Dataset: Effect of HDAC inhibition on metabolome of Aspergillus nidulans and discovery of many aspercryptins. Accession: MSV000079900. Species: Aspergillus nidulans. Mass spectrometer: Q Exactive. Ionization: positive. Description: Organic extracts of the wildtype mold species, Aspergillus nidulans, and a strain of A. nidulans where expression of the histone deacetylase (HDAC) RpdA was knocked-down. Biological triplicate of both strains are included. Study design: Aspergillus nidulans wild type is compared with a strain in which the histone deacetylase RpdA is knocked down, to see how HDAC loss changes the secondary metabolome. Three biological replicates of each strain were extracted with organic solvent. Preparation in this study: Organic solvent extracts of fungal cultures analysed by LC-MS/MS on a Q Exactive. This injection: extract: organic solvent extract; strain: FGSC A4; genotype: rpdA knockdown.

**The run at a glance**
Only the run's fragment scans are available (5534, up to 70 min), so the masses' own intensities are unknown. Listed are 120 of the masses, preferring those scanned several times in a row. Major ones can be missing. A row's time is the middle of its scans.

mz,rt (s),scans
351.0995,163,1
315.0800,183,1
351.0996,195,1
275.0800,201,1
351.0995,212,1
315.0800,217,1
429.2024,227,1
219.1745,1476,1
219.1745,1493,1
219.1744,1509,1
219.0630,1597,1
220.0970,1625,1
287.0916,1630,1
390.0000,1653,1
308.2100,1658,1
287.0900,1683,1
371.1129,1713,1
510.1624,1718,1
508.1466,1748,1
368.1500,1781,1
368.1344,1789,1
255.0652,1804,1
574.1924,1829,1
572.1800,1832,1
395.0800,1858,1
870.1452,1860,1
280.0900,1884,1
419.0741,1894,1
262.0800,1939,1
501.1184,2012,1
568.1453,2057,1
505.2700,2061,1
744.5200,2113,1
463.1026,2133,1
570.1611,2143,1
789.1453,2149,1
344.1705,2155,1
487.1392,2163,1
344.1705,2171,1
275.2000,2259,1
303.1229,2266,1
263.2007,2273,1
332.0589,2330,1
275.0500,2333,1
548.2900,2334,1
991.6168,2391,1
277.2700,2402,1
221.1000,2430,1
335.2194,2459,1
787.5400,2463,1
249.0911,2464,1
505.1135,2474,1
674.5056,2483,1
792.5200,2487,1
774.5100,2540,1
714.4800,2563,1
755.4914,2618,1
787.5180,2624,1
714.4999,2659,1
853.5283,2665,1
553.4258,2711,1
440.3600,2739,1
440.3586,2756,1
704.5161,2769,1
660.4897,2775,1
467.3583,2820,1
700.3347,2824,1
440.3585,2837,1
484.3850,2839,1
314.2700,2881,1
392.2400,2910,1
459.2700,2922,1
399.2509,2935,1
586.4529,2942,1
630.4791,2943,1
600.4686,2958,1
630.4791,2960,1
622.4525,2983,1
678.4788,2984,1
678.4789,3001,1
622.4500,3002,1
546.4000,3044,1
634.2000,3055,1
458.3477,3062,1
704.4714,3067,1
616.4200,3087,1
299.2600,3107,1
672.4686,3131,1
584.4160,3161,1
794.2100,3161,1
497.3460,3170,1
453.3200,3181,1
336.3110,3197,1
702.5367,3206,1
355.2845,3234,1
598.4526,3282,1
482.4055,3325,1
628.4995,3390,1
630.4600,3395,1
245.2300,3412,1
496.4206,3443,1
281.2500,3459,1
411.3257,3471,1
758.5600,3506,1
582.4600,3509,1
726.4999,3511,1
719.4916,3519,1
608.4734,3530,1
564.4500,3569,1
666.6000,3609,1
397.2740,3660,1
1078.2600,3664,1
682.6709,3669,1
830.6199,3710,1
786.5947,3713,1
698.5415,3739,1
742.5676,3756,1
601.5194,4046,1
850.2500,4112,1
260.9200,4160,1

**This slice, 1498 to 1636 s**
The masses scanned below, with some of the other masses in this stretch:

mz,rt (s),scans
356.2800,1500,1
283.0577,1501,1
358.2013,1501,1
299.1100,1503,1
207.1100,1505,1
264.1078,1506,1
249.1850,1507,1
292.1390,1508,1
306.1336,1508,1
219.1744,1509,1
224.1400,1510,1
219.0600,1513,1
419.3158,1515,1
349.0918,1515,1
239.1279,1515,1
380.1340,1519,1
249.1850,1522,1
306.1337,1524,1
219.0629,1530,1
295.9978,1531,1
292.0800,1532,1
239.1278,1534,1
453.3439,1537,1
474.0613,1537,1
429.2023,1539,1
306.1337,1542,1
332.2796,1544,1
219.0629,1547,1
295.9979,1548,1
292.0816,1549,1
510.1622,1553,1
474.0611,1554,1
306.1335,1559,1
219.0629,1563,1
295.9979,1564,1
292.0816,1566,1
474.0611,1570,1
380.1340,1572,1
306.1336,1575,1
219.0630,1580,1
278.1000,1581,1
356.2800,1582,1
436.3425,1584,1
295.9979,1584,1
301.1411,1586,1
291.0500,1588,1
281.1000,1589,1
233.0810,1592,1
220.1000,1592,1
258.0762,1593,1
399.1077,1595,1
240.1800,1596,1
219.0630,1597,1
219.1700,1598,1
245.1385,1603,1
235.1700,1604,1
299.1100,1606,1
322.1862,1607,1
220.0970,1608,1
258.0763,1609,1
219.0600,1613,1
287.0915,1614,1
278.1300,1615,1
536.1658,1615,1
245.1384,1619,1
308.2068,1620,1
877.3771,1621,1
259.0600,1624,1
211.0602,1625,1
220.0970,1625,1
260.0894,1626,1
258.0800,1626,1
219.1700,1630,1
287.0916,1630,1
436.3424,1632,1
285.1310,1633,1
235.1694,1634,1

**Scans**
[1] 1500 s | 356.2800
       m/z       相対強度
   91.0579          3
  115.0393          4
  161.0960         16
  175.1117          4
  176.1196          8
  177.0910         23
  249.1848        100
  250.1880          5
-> Likely formula C20H34O4 ([M+NH4]+, ion C20H38NO4+). Some main peaks are unassigned, so the spectrum may be mixed.

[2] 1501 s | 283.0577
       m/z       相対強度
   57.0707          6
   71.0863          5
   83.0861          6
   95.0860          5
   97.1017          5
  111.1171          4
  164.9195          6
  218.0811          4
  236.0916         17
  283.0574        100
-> Low-mass fragments fit 97.1017 C7H13+, 95.0860 C7H11+, 83.0861 C6H11+, 71.0863 C5H11+, 57.0707 C4H9+. No confident formula. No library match.

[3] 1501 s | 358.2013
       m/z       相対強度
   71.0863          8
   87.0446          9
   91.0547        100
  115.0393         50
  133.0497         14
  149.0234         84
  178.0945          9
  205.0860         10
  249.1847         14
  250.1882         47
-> Likely formula C21H24O4 ([M+NH4]+, ion C21H28NO4+).
Peak assignments:
- 71.0863 C5H11+
- 87.0446 C4H7O2+
- 91.0547 C7H7+
- 115.0393 C5H7O3+
- 133.0497 C5H9O4+
- 149.0234 C8H5O3+
- 205.0860 C12H13O3+
- 249.1847 C16H25O2+

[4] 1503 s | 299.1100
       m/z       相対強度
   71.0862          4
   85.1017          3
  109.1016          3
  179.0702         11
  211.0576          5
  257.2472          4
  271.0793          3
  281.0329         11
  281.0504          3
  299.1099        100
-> Ion formula C12H20NaO7+; adduct and structure open.
Peak assignments:
- 71.0862 C5H11+
- 85.1017 C6H13+
- 109.1016 C8H13+
- 179.0702 C10H11O3+
- 211.0576 C8H12NaO5+ loss of C4H8O2
- 271.0793 C10H16NaO7+ loss of C2H4
- 299.1099 C12H20NaO7+ precursor

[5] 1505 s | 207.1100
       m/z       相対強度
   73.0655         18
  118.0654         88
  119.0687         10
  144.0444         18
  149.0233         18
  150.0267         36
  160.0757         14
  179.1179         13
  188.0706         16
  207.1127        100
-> Low-mass fragments fit 73.0655 C4H9O+. No confident formula. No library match.

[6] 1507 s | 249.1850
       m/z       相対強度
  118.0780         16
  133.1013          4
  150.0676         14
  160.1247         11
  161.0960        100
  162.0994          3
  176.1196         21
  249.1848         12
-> Ion formula C16H25O2+; adduct and structure open.
Peak assignments:
- 118.0780 C9H10+•
- 150.0676 C9H10O2+•
- 160.1247 C12H16+•
- 161.0960 C11H13O+ loss of C5H12O
- 176.1196 C12H16O+•
- 249.1848 C16H25O2+ precursor

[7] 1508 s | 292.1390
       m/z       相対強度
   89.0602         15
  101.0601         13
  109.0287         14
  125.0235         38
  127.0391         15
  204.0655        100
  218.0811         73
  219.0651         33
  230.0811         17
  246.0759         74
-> Ion formula probably C12H22NO7+.

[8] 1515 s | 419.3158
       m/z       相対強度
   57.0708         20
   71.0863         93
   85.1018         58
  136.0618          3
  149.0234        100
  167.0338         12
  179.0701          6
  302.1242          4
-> Ion formula C26H43O4+; adduct and structure open. Class: Benzene and substituted derivatives.
Peak assignments:
- 57.0708 C4H9+
- 71.0863 C5H11+
- 85.1018 C6H13+
- 149.0234 C8H5O3+
- 167.0338 C8H7O4+
- 179.0701 C10H11O3+

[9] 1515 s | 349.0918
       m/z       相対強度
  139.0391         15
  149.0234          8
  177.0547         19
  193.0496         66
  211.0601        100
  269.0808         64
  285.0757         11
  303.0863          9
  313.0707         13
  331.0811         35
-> Likely formula C17H16O8 ([M+H]+, ion C17H17O8+).
Peak assignments:
- 139.0391 C7H7O3+
- 149.0234 C8H5O3+
- 177.0547 C10H9O3+
- 193.0496 C10H9O4+
- 211.0601 C10H11O5+
- 269.0808 C16H13O4+ loss of CH4O4
- 285.0757 C16H13O5+ loss of CH2O2 + H2O
- 303.0863 C16H15O6+ loss of CH2O2
- 313.0707 C17H13O6+ loss of 2 H2O
- 331.0811 C17H15O7+ loss of H2O

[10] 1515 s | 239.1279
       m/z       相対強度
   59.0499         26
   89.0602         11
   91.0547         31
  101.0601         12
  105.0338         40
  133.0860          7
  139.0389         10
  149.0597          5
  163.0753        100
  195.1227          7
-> Likely formula C13H18O4 ([M+H]+, ion C13H19O4+). Class: Benzene and substituted derivatives.
Peak assignments:
- 59.0499 C3H7O+
- 89.0602 C4H9O2+
- 91.0547 C7H7+
- 101.0601 C5H9O2+
- 105.0338 C7H5O+
- 133.0860 C6H13O3+
- 139.0389 C7H7O3+
- 149.0597 C9H9O2+ loss of C4H10O2
- 163.0753 C10H11O2+ loss of C3H8O2

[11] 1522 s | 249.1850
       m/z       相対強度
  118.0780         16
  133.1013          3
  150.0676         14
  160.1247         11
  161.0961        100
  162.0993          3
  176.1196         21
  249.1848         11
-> Ion formula C16H25O2+; adduct and structure open.
Peak assignments:
- 118.0780 C9H10+•
- 150.0676 C9H10O2+•
- 160.1247 C12H16+•
- 161.0961 C11H13O+ loss of C5H12O
- 176.1196 C12H16O+•
- 249.1848 C16H25O2+ precursor

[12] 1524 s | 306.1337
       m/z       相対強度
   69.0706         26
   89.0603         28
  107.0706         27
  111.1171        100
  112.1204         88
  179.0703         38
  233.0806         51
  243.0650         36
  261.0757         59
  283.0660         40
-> Likely formula C16H16O5 ([M+NH4]+, ion C16H20NO5+).
Peak assignments:
- 69.0706 C5H9+
- 89.0603 C4H9O2+
- 107.0706 C4H11O3+
- 111.1171 C8H15+
- 179.0703 C10H11O3+
- 233.0806 C13H13O4+ loss of C3H7NO
- 243.0650 C14H11O4+
- 261.0757 C14H13O5+ loss of C2H7N

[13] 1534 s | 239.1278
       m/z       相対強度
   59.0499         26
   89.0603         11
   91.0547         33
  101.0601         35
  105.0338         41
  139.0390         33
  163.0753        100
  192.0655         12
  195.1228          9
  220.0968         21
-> Likely formula C13H18O4 ([M+H]+, ion C13H19O4+).
Peak assignments:
- 59.0499 C3H7O+
- 89.0603 C4H9O2+
- 91.0547 C7H7+
- 101.0601 C5H9O2+
- 105.0338 C7H5O+
- 139.0390 C7H7O3+
- 163.0753 C10H11O2+ loss of C3H8O2

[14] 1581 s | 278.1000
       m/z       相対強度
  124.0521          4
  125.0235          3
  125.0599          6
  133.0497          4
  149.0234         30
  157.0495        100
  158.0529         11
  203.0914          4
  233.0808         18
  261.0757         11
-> Ranked ion formulas (unconfirmed): C12H17NNaO5+, score 0.10. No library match.

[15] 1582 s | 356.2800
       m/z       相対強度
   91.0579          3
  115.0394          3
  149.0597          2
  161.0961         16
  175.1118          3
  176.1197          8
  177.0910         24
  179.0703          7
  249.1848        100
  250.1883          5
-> Likely formula C20H34O4 ([M+NH4]+, ion C20H38NO4+). Some main peaks are unassigned, so the spectrum may be mixed.

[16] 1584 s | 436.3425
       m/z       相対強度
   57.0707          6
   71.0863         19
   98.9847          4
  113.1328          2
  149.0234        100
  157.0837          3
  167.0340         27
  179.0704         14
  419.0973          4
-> Likely formula C26H42O4 ([M+NH4]+, ion C26H46NO4+). Class: Benzene and substituted derivatives.
Structure candidates for C26H42O4 [M+NH4]+, most likely first:
- Dinonyl phthalate, CCCCCCCCCOC(=O)c1ccccc1C(=O)OCCCCCCCCC: 0.11
- Octyl decyl phthalate, CCCCCCCCCCOC(=O)c1ccccc1C(=O)OCCCCCCCC: 0.05
- 1-O-heptyl 2-O-undecyl benzene-1,2-dicarboxylate, CCCCCCCCCCCOC(=O)c1ccccc1C(=O)OCCCCCCC: 0.04
- bis(2-ethylheptyl) benzene-1,2-dicarboxylate, CCCCCC(CC)COC(=O)c1ccccc1C(=O)OCC(CC)CCCCC: 0.03
- other: 0.77
Peak assignments:
- 57.0707 C4H9+
- 71.0863 C5H11+
- 149.0234 C8H5O3+
- 167.0340 C8H7O4+
- 179.0704 C10H11O3+

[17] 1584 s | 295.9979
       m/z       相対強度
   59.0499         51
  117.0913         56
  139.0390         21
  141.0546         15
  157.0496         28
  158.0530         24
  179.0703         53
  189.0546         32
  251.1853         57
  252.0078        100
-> Probably not a sample metabolite as such: calcium adduct ion, CaC8H13O7Cl+.

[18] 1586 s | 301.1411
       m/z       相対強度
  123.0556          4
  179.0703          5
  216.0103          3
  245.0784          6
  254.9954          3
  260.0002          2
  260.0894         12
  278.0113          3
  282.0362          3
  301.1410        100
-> Likely formula C16H22O4 ([M+Na]+, ion C16H22NaO4+).

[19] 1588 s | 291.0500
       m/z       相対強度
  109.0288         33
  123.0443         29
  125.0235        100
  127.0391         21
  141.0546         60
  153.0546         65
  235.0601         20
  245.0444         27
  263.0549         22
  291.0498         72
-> [M+H]+ of C14H10O7; a weak lead is 3-(5-formyl-2,3-dihydroxyphenoxy)-4,5-dihydroxybenzaldehyde, O=Cc1cc(O)c(O)c(Oc2cc(C=O)cc(O)c2O)c1 or something close to it.
Structure candidates for C14H10O7 [M+H]+, most likely first:
- 3-(5-formyl-2,3-dihydroxyphenoxy)-4,5-dihydroxybenzaldehyde, O=Cc1cc(O)c(O)c(Oc2cc(C=O)cc(O)c2O)c1: 0.34
- other: 0.66
Peak assignments:
- 109.0288 C6H5O2+
- 123.0443 C7H7O2+
- 125.0235 C6H5O3+
- 127.0391 C6H7O3+
- 235.0601 C12H11O5+ loss of C2O2
- 245.0444 C13H9O5+ loss of CH2O2
- 263.0549 C13H11O6+ loss of CO
- 291.0498 C14H11O7+ precursor

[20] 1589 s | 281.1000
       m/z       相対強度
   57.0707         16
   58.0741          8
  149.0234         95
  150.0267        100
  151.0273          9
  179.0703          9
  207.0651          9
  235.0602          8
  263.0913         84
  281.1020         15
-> Ion formula C12H18NaO6+; adduct and structure open. Another ion of the same compound would help confirm this.

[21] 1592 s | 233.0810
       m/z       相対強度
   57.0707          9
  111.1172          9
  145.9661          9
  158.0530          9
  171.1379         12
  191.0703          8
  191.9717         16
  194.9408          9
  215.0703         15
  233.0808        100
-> Ion formula probably C13H13O4+.

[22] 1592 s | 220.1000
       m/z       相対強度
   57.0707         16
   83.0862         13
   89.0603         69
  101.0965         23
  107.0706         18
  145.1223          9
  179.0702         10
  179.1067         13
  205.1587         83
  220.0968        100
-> Low-mass fragments fit 107.0706 C4H11O3+, 101.0965 C6H13O+, 89.0603 C4H9O2+, 83.0862 C6H11+, 57.0707 C4H9+. Commonly read as 89.0603 (polyethylene glycol unit), though other structures fit. No confident formula. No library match.

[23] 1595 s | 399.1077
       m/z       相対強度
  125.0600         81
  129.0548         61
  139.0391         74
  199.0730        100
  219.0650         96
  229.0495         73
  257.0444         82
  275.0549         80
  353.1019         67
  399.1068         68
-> Neutral losses: CH2O2 to 353.1019. Low-mass fragments fit 129.0548 C6H9O3+, 125.0600 C7H9O2+. No confident formula. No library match.

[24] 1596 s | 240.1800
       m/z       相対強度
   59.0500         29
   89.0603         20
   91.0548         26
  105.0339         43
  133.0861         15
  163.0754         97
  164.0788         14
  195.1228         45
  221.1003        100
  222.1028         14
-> Neutral losses: C2H7N to 195.1228. No confident formula. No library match.

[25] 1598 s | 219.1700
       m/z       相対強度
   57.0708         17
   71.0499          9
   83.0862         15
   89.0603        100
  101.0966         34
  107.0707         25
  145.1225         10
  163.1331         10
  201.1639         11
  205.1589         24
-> Low-mass fragments fit 163.1331 C8H19O3+, 107.0707 C4H11O3+, 101.0966 C6H13O+, 89.0603 C4H9O2+, 83.0862 C6H11+, 71.0499 C4H7O+, 57.0708 C4H9+. Commonly read as 89.0603 (polyethylene glycol unit), though other structures fit. Ranked ion formulas (unconfirmed): C10H23N2O3+, score 0.41. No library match.

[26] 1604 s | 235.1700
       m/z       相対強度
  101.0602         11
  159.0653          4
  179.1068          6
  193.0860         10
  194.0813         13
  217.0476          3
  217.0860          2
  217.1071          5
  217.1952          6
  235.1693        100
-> Likely formula C15H22O2 ([M+H]+, ion C15H23O2+).

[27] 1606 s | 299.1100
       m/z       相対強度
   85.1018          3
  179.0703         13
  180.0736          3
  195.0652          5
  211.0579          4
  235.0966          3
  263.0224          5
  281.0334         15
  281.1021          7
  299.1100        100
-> Ion formula C12H20NaO7+; adduct and structure open.

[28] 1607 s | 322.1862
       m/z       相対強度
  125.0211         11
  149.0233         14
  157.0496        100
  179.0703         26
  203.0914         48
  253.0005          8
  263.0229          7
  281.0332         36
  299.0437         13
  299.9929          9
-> Ion formula probably C14H28NO7+. A better scan would help confirm this.
Peak assignments:
- 149.0233 C8H5O3+
- 157.0496 C7H9O4+
- 203.0914 C9H15O5+

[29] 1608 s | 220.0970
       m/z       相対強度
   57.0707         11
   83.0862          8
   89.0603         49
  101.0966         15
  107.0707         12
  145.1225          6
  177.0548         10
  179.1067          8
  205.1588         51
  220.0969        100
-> Ion formula probably C12H14NO3+.

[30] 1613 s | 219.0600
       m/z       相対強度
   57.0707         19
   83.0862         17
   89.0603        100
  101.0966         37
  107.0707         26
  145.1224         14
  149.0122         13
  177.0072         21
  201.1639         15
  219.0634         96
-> Ion formula probably C10H12NaO4+.

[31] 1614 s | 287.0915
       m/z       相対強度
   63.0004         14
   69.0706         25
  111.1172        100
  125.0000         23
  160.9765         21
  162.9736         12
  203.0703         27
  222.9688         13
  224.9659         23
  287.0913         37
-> Ion formula probably C16H15O5+.

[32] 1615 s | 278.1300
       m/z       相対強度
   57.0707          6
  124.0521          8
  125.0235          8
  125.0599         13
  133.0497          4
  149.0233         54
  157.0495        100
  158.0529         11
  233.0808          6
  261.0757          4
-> Low-mass fragments fit 57.0707 C4H9+. No confident formula. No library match.

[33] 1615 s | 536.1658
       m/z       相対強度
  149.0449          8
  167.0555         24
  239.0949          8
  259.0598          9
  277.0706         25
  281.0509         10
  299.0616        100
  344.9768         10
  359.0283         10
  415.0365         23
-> Likely siloxane background ion.

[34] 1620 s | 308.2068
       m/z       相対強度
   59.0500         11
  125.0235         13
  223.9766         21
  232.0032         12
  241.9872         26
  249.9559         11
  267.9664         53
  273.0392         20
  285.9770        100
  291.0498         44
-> Low-mass fragments fit 59.0500 C3H7O+. No confident formula. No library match.

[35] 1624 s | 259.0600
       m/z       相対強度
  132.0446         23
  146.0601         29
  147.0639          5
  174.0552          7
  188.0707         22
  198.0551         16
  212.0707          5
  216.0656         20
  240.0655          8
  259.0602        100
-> Probably not a sample metabolite as such: calcium adduct ion, CaC8H15N2O5+.

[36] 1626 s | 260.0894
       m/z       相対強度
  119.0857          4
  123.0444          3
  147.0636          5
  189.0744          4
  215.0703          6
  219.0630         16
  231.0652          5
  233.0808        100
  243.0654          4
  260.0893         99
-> Ion formula probably C12H15NNaO4+.

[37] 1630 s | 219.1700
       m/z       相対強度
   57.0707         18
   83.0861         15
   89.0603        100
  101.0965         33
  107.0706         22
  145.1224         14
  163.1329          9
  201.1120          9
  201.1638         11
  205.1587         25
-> Low-mass fragments fit 163.1329 C8H19O3+, 107.0706 C4H11O3+, 101.0965 C6H13O+, 89.0603 C4H9O2+, 83.0861 C6H11+, 57.0707 C4H9+. Commonly read as 89.0603 (polyethylene glycol unit), though other structures fit. Ranked ion formulas (unconfirmed): C10H23N2O3+, score 0.36. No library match.

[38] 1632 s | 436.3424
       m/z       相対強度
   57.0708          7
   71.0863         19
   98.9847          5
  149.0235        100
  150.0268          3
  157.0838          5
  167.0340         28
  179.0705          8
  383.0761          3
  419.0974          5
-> Likely formula C26H42O4 ([M+NH4]+, ion C26H46NO4+). Class: Benzene and substituted derivatives.
Structure candidates for C26H42O4 [M+NH4]+, most likely first:
- Dinonyl phthalate, CCCCCCCCCOC(=O)c1ccccc1C(=O)OCCCCCCCCC: 0.11
- Octyl decyl phthalate, CCCCCCCCCCOC(=O)c1ccccc1C(=O)OCCCCCCCC: 0.05
- 1-O-heptyl 2-O-undecyl benzene-1,2-dicarboxylate, CCCCCCCCCCCOC(=O)c1ccccc1C(=O)OCCCCCCC: 0.04
- bis(2-ethylheptyl) benzene-1,2-dicarboxylate, CCCCCC(CC)COC(=O)c1ccccc1C(=O)OCC(CC)CCCCC: 0.03
- other: 0.77
Peak assignments:
- 57.0708 C4H9+
- 71.0863 C5H11+
- 149.0235 C8H5O3+
- 167.0340 C8H7O4+
- 179.0705 C10H11O3+

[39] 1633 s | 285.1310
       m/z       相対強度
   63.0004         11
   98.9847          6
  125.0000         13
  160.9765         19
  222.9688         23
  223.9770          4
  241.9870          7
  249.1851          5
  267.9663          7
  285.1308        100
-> No confident formula. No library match.

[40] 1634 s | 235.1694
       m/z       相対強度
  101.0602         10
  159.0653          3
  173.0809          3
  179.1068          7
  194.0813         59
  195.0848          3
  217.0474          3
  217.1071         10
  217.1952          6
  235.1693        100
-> Likely formula C15H22O2 ([M+H]+, ion C15H23O2+).

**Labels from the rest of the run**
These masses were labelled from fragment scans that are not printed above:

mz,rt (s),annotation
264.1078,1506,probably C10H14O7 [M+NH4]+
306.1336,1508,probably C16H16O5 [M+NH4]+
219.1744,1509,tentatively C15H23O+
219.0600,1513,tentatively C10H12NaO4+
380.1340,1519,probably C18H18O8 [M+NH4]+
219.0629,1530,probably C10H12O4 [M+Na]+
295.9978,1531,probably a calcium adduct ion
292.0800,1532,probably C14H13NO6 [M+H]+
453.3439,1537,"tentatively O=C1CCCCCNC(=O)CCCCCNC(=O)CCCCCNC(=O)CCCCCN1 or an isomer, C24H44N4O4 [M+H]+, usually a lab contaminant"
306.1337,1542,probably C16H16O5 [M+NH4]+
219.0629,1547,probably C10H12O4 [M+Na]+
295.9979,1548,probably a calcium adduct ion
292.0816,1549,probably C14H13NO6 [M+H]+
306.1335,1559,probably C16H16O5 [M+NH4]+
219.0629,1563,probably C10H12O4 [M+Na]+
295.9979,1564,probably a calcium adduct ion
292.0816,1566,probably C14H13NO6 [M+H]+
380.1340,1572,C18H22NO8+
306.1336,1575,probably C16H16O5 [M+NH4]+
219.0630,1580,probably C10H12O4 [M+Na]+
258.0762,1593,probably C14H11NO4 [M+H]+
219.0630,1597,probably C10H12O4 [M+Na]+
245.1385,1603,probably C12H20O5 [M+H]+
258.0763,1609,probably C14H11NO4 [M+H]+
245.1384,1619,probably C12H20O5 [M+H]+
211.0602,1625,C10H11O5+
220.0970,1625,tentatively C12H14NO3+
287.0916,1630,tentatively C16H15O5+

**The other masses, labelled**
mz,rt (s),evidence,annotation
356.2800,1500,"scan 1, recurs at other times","probably C20H34O4 [M+NH4]+ (the spectrum may be mixed) (perhaps background, or a peak's tail)"
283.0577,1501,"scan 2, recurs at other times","unknown (perhaps background, or a peak's tail)"
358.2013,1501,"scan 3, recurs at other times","probably C21H24O4 [M+NH4]+ (perhaps background, or a peak's tail)"
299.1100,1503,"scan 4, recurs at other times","C12H20NaO7+ (perhaps background, or a peak's tail)"
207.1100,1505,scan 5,unknown
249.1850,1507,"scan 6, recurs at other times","C16H25O2+ (perhaps background, or a peak's tail)"
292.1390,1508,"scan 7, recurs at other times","tentatively C12H22NO7+ (perhaps background, or a peak's tail)"
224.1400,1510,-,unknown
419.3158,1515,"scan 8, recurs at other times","C26H43O4+ (perhaps background, or a peak's tail)"
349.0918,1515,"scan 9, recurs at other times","probably C17H16O8 [M+H]+ (perhaps background, or a peak's tail)"
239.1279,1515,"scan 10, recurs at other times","probably C13H18O4 [M+H]+ (perhaps background, or a peak's tail)"
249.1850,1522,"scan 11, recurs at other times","C16H25O2+ (perhaps background, or a peak's tail)"
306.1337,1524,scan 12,probably C16H16O5 [M+NH4]+
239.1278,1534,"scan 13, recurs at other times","probably C13H18O4 [M+H]+ (perhaps background, or a peak's tail)"
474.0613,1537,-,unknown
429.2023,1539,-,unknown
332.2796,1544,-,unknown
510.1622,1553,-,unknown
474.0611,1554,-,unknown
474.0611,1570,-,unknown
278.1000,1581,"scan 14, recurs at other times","unknown (perhaps background, or a peak's tail)"
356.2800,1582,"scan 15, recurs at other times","probably C20H34O4 [M+NH4]+ (the spectrum may be mixed) (perhaps background, or a peak's tail)"
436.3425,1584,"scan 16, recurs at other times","probably C26H42O4 [M+NH4]+ (perhaps background, or a peak's tail)"
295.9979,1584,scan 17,probably a calcium adduct ion
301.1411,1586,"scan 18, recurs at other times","probably C16H22O4 [M+Na]+ (perhaps background, or a peak's tail)"
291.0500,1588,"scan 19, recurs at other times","tentatively 3-(5-formyl-2,3-dihydroxyphenoxy)-4,5-dihydroxybenzaldehyde or an isomer, C14H10O7 [M+H]+ (perhaps background, or a peak's tail)"
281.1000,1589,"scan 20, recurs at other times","probably C12H18NaO6+ (perhaps background, or a peak's tail)"
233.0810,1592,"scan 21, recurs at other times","tentatively C13H13O4+ (perhaps background, or a peak's tail)"
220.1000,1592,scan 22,unknown
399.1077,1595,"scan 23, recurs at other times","unknown (perhaps background, or a peak's tail)"
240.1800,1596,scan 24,unknown
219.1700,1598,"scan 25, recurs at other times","unknown (perhaps background, or a peak's tail)"
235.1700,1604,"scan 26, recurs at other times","probably C15H22O2 [M+H]+ (perhaps background, or a peak's tail)"
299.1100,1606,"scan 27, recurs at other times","probably C12H20NaO7+ (perhaps background, or a peak's tail)"
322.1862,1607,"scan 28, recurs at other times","tentatively C14H28NO7+ (perhaps background, or a peak's tail)"
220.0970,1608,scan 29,tentatively C12H14NO3+
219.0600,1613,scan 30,tentatively C10H12NaO4+
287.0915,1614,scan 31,tentatively C16H15O5+
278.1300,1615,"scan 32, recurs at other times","unknown (perhaps background, or a peak's tail)"
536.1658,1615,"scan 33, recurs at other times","probably a siloxane background ion (perhaps background, or a peak's tail)"
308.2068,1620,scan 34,unknown
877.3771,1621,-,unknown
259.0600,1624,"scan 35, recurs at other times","probably a calcium adduct ion (perhaps background, or a peak's tail)"
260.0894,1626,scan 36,tentatively C12H15NNaO4+
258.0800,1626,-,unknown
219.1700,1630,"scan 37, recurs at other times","unknown (perhaps background, or a peak's tail)"
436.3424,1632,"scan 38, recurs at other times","probably C26H42O4 [M+NH4]+ (perhaps background, or a peak's tail)"
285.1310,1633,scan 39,unknown
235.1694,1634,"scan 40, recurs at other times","probably C15H22O2 [M+H]+ (perhaps background, or a peak's tail)"